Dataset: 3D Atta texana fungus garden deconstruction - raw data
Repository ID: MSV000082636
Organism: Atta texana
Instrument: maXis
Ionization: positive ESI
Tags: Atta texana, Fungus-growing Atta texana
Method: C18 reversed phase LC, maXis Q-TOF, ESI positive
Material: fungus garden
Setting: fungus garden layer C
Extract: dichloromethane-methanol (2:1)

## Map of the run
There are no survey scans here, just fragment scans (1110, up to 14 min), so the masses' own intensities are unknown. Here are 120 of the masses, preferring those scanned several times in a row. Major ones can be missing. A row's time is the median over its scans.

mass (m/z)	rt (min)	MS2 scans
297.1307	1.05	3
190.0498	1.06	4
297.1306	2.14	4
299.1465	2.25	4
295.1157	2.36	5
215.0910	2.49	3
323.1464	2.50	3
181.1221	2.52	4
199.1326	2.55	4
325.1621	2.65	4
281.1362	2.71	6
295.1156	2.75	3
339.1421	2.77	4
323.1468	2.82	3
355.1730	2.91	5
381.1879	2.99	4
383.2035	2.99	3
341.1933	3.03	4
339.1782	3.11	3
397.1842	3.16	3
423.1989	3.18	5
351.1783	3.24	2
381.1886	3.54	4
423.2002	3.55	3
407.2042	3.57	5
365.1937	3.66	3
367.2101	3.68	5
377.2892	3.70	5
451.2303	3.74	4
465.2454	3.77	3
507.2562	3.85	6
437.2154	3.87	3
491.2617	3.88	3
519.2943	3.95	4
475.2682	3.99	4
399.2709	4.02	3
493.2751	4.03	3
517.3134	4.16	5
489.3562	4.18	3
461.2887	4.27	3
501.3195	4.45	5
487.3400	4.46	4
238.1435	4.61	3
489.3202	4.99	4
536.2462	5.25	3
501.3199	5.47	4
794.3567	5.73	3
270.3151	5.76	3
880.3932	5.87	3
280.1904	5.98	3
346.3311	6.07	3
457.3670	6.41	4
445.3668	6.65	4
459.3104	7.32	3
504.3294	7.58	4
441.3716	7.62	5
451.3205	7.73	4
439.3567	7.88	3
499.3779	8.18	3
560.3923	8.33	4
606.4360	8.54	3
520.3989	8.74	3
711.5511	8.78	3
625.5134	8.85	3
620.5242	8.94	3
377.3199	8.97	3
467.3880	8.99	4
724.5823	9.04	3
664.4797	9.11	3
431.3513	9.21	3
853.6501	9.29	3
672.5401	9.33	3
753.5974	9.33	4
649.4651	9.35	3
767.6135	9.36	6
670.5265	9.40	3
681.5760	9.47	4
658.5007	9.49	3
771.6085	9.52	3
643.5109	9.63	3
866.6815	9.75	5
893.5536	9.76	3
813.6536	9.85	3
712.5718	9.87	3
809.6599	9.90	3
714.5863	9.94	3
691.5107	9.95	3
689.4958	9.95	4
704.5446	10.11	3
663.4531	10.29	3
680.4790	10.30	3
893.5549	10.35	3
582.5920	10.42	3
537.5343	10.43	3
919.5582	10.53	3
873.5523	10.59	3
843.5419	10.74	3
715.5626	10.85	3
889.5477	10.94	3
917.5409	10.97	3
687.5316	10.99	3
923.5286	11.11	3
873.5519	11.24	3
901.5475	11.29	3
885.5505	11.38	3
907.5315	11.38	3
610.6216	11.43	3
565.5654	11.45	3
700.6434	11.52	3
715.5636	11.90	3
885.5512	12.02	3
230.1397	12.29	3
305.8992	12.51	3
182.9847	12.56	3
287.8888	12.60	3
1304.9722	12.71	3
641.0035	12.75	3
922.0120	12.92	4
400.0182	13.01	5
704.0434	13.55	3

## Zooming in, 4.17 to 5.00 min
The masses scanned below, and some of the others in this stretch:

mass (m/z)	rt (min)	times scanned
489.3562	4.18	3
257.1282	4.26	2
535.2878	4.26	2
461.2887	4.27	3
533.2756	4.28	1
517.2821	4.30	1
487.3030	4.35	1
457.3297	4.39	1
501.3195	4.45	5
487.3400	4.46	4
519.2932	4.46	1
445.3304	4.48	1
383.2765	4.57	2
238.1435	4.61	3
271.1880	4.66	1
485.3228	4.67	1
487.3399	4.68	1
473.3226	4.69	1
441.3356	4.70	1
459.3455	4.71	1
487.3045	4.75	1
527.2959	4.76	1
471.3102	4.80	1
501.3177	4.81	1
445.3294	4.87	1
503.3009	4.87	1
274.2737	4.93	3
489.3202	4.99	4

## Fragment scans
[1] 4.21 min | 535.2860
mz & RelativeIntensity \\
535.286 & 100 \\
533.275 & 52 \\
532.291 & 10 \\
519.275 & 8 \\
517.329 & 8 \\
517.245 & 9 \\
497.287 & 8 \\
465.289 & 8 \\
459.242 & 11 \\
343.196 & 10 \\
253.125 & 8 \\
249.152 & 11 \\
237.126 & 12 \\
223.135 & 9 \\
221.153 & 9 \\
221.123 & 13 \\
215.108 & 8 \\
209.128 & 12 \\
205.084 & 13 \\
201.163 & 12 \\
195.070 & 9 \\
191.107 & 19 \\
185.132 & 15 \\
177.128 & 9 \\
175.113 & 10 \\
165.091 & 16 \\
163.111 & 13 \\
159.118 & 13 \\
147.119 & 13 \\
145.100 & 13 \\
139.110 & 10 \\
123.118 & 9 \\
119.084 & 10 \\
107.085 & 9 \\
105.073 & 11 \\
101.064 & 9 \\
Low-mass fragments fit 145.100 C11H13+, 107.085 C8H11+. No formula scored well. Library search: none.

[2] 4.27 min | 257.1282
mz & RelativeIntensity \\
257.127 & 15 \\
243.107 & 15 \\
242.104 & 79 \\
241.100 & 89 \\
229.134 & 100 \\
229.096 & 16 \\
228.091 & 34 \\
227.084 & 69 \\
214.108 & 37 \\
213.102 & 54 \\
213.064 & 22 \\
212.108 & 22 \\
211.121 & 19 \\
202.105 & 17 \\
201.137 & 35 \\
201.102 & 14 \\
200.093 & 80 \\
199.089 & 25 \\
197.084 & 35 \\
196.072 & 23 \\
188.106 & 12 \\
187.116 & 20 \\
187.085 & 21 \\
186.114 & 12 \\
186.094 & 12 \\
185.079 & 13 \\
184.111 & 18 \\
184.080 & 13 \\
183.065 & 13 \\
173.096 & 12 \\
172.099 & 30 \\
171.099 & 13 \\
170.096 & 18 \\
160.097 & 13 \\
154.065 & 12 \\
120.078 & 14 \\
Tentative composition C15H17N2O2+.

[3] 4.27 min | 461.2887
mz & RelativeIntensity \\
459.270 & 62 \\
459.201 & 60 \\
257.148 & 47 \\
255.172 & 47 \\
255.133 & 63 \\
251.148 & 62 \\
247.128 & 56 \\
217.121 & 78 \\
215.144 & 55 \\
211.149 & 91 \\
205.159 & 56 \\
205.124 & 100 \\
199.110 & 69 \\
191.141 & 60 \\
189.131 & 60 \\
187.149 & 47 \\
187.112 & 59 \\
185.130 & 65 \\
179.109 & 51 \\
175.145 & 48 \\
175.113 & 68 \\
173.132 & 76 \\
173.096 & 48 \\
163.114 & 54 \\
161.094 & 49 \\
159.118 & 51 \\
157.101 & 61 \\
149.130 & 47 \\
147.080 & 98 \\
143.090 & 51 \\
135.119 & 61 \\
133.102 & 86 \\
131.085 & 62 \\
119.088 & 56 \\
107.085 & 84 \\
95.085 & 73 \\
Tentative composition C27H41O6+.

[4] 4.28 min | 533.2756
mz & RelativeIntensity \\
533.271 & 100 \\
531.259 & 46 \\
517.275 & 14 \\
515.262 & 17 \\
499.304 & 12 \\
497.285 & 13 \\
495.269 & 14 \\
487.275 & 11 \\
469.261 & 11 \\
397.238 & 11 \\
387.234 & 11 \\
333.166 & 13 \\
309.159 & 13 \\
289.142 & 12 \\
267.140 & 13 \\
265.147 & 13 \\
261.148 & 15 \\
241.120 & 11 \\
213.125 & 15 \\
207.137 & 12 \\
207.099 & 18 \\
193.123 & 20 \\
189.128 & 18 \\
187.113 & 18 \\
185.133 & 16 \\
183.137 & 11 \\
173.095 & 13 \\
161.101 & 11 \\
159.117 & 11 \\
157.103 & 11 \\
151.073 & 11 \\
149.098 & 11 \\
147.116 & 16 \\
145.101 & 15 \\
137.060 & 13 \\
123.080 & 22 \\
Neutral losses: CH2O2 + H2O to 469.261. Low-mass fragments fit 159.117 C12H15+, 147.116 C11H15+, 145.101 C11H13+, 123.080 C8H11O+. No formula scored well. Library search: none.

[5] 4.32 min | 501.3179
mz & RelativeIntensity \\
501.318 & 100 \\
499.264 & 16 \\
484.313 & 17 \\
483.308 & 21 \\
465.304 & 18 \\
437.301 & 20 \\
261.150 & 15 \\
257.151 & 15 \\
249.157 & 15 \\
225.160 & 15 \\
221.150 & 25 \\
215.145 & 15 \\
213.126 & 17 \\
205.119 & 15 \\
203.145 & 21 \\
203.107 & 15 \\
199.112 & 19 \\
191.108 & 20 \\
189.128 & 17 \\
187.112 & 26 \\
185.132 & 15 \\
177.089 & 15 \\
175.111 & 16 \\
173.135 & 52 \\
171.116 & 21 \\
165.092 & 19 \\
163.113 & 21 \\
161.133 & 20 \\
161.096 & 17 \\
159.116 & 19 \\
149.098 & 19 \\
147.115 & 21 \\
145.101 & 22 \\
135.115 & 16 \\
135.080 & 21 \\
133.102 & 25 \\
Composition C30H45O6+; not identified further. This scan alone may not settle the call.

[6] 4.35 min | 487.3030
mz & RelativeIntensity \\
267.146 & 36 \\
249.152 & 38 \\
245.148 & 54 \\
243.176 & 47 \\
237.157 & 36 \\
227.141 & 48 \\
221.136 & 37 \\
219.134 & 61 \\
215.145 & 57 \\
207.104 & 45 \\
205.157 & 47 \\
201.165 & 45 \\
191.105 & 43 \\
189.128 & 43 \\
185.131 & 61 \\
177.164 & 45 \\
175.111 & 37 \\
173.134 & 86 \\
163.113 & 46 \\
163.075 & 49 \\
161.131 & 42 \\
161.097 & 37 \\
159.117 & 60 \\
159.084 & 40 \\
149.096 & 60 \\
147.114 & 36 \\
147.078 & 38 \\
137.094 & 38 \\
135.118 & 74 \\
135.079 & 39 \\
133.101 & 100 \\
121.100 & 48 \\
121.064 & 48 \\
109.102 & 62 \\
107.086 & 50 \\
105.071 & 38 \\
Composition C29H43O6+; not identified further. This scan alone may not settle the call.

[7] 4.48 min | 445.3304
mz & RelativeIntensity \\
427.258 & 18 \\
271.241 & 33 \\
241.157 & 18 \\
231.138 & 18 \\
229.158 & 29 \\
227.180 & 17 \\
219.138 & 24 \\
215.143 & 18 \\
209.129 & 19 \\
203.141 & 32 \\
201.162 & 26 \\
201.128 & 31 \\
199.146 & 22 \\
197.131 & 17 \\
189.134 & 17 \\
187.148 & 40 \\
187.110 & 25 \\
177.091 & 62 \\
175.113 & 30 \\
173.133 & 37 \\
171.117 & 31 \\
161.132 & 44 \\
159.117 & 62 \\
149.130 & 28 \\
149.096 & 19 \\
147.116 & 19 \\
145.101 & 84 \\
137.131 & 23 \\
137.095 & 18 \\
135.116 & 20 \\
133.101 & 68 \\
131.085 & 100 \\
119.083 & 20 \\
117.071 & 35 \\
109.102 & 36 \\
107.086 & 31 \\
Tentatively CCC=CCC=CCC=CCC=CCC=CCCCC(=O)OC(CCCCC)CC(=O)O or a related isomer (C28H44O4, [M+H]+). (p = 0.68).
Possible structures for C28H44O4 [M+H]+ (probability): 0.13 CCC=CCC=CCC=CCC=CCC=CCCCC(=O)OC(CCCCC)CC(=O)O | 0.13 CCC=CCC=CCC=CCC=CCC=CCCCCCC(=O)OC(CCC)CC(=O)O | 0.74 none of these
Annotated peaks: 271.241 = C20H31+ | 231.138 = C15H19O2+ | 229.158 = C16H21O+ | 227.180 = C17H23+ | 219.138 = C14H19O2+ | 215.143 = C15H19O+ | 201.128 = C14H17O+ | 187.148 = C14H19+ | 177.091 = C11H13O2+ | 175.113 = C12H15O+ | 171.117 = C13H15+ | 161.132 = C12H17+ | 159.117 = C12H15+ | 149.096 = C10H13O+ | 147.116 = C11H15+ | 145.101 = C11H13+ | 135.116 = C10H15+ | 133.101 = C10H13+ | 131.085 = C10H11+ | 109.102 = C8H13+ | 107.086 = C8H11+

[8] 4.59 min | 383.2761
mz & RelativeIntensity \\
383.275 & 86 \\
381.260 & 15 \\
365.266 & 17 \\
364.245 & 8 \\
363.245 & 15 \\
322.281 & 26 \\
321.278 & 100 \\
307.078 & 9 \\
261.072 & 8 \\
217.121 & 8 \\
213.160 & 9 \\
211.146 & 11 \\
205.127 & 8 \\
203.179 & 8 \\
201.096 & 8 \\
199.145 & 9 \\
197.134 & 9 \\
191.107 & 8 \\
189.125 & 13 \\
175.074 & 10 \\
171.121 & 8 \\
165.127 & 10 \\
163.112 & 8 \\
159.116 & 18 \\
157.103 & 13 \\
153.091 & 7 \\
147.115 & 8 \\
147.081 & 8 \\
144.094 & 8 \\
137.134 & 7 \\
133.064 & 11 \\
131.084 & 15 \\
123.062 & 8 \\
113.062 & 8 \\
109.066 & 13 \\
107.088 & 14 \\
Neutral losses: H2O to 365.266. Low-mass fragments fit 163.112 C11H15O+, 159.116 C12H15+. No formula scored well. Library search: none.

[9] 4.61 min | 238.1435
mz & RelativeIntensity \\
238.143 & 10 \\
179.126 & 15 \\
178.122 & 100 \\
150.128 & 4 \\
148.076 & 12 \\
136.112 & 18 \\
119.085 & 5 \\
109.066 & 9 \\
Ion C13H20NO3+, likely [M+H]+ of C13H19NO3; structure open. (p = 0.89).
Annotated peaks: 238.143 = precursor | 178.122 = C11H16NO+ (C2H4O2 lost) | 150.128 = C10H16N+ (C3H4O3 lost) | 148.076 = C9H10NO+ (C4H10O2 lost) | 136.112 = C9H14N+ | 119.085 = C9H11+ | 109.066 = C7H9O+

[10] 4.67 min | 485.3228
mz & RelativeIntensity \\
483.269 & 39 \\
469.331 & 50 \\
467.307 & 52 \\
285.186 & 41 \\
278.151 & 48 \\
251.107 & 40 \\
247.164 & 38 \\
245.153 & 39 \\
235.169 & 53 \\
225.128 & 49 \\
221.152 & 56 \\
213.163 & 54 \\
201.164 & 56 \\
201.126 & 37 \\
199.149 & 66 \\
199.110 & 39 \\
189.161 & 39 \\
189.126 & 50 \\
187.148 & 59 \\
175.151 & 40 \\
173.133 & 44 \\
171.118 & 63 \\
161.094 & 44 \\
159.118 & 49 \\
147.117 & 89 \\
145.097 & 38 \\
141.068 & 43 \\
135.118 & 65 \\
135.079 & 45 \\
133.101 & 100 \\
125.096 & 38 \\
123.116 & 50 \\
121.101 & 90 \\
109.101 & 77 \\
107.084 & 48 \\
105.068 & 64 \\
Tentative composition C30H45O5+. This scan alone may not settle the call. (p = 0.87).
Annotated peaks: 278.151 = C16H22O4+• | 251.107 = C17H15O2+ | 245.153 = C16H21O2+ | 235.169 = C15H23O2+ | 225.128 = C16H17O+ | 213.163 = C16H21+ | 201.164 = C15H21+ | 201.126 = C14H17O+ | 199.149 = C15H19+ | 187.148 = C14H19+ | 173.133 = C13H17+ | 171.118 = C13H15+ | 147.117 = C11H15+ | 135.118 = C10H15+ | 133.101 = C10H13+ | 125.096 = C8H13O+ | 121.101 = C9H13+ | 109.101 = C8H13+

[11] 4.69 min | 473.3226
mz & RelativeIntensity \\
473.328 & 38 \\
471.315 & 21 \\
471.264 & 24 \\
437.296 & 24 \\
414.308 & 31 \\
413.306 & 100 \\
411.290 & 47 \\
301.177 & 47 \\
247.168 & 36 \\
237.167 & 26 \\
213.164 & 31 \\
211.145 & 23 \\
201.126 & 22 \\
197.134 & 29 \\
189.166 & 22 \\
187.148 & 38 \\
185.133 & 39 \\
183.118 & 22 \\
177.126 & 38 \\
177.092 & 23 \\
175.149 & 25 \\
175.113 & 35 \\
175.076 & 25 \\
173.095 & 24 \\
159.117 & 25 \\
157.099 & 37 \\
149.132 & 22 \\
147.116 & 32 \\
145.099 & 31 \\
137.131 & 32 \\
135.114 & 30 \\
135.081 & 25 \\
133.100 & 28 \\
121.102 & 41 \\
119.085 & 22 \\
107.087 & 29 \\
Tentative composition C29H45O5+. This scan alone may not settle the call.

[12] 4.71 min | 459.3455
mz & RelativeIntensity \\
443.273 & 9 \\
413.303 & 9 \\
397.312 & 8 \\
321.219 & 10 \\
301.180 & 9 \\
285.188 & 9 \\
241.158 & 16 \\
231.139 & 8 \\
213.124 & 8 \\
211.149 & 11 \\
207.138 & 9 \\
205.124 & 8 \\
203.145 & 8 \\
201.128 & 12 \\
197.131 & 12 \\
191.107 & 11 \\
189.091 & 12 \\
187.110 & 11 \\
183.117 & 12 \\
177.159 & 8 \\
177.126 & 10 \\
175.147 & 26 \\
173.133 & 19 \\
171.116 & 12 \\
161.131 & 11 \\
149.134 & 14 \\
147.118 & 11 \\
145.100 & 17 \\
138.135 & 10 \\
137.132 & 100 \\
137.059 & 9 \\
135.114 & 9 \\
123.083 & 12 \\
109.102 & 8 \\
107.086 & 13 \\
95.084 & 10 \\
Composition C29H47O4+; not identified further. (p = 0.95).
Possible structures for C29H46O4 [M+H]+ (probability): 0.14 Cabraleahydroxylactone acetate, CC(=O)OC1CCC2(C)C(CCC3(C)C2CCC2C(C4(C)CCC(=O)O4)CCC23C)C1(C)C | 0.86 none of these
Annotated peaks: 413.303 = C27H41O3+ (C2H6O lost) | 397.312 = C27H41O2+ (C2H6O2 lost) | 301.180 = C19H25O3+ | 241.158 = C17H21O+ | 231.139 = C15H19O2+ | 211.149 = C16H19+ | 207.138 = C13H19O2+ | 191.107 = C12H15O2+ | 189.091 = C12H13O2+ | 183.117 = C14H15+ | 175.147 = C13H19+ | 173.133 = C13H17+ | 171.116 = C13H15+ | 137.132 = C10H17+ | 109.102 = C8H13+ | 107.086 = C8H11+

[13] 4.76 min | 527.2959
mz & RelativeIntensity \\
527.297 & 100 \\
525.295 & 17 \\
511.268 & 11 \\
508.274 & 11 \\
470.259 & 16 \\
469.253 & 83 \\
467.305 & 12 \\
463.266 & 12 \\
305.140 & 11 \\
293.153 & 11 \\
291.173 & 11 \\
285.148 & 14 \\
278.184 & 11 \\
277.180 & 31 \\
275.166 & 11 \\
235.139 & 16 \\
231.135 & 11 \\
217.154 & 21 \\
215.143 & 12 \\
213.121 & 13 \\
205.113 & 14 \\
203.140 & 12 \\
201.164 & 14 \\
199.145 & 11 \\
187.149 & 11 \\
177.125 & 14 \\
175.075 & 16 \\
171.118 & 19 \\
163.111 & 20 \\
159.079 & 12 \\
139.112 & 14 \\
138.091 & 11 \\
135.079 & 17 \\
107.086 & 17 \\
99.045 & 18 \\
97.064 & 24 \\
Tentative composition C29H44NaO7+. This scan alone may not settle the call.

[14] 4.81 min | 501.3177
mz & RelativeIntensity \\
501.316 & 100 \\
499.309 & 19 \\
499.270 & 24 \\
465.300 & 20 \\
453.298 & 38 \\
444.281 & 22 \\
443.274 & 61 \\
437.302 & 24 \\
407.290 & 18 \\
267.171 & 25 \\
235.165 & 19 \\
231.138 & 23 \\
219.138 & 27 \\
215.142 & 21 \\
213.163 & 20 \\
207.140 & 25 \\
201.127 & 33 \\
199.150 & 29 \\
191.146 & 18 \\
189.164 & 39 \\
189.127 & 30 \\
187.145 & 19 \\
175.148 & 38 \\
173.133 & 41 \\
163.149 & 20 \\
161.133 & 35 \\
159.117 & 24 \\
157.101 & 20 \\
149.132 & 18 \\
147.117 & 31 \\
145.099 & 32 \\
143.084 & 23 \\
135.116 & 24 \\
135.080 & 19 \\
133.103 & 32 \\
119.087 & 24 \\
Tentative composition C28H46NaO6+. (p = 0.68).
Annotated peaks: 453.298 = C27H42NaO4+ (CH4O2 lost) | 443.274 = C25H40NaO5+ (C3H6O lost) | 437.302 = C27H42NaO3+ (CH2O2 + H2O lost) | 407.290 = C26H40NaO2+ (C2H6O4 lost) | 267.171 = C17H24NaO+ | 231.138 = C15H19O2+ | 219.138 = C14H19O2+ | 215.142 = C15H19O+ | 213.163 = C16H21+ | 201.127 = C14H17O+ | 189.164 = C14H21+ | 189.127 = C13H17O+ | 175.148 = C13H19+ | 173.133 = C13H17+ | 163.149 = C12H19+ | 161.133 = C12H17+ | 159.117 = C12H15+ | 157.101 = C12H13+ | 149.132 = C11H17+ | 147.117 = C11H15+ | 135.116 = C10H15+ | 135.080 = C9H11O+

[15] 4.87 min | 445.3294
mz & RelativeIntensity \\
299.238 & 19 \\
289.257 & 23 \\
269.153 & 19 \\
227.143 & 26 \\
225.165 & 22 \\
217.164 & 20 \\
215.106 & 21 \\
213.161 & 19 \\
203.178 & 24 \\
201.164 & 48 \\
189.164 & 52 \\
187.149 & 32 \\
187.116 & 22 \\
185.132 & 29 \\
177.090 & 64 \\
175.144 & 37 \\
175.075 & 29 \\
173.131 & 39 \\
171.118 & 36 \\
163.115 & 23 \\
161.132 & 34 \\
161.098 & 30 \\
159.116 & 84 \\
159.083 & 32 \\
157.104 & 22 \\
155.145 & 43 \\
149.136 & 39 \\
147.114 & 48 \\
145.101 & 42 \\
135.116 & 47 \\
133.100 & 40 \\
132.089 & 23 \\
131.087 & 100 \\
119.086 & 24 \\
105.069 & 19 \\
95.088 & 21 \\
Tentative composition C28H45O4+.

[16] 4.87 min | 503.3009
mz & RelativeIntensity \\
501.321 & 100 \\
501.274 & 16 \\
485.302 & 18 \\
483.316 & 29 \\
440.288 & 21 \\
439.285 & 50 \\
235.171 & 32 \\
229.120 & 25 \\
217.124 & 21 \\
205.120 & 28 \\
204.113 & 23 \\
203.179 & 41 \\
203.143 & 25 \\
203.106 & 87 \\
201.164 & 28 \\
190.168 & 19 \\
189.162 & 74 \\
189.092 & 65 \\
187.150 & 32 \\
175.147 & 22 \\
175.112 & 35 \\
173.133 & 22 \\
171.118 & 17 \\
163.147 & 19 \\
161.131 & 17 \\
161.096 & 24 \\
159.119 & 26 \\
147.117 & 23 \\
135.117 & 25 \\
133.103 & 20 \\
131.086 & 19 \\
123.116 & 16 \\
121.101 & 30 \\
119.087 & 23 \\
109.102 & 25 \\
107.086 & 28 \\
Tentative composition C29H43O7+. This scan alone may not settle the call.

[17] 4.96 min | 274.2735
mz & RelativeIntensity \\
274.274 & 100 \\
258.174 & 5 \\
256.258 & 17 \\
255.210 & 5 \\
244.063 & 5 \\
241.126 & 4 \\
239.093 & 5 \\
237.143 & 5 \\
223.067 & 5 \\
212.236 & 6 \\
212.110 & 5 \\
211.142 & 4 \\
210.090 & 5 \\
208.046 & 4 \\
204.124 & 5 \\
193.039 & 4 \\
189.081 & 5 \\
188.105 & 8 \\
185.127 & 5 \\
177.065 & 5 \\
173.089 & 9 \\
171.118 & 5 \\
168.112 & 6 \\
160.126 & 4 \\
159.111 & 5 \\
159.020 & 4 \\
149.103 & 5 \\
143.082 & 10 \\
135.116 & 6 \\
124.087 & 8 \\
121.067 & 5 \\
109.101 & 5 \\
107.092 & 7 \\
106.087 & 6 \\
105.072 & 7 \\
Tentative composition C16H36NO2+.

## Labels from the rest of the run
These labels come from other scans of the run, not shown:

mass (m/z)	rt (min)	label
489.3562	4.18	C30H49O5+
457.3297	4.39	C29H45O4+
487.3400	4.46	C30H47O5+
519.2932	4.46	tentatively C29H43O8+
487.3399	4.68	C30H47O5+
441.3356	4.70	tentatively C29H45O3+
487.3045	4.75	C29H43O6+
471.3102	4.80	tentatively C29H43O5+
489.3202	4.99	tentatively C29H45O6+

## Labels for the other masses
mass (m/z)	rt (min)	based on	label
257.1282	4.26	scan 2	tentatively C15H17N2O2+
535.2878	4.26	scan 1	unlabelled
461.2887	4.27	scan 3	tentatively C27H41O6+
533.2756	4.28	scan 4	unlabelled
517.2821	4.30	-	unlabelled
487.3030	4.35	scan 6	probably C29H43O6+
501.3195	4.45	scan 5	probably C30H45O6+
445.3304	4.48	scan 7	tentatively CCC=CCC=CCC=CCC=CCC=CCCCC(=O)OC(CCCCC)CC(=O)O or an isomer, C28H44O4 [M+H]+
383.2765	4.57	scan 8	unlabelled
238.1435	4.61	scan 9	probably C13H19NO3 [M+H]+
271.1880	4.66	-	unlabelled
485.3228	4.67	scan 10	tentatively C30H45O5+
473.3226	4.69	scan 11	tentatively C29H45O5+
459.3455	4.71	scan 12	C29H47O4+
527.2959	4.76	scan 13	tentatively C29H44NaO7+
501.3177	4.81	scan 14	tentatively C28H46NaO6+
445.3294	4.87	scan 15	tentatively C28H45O4+
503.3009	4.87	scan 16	tentatively C29H43O7+
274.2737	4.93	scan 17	tentatively C16H36NO2+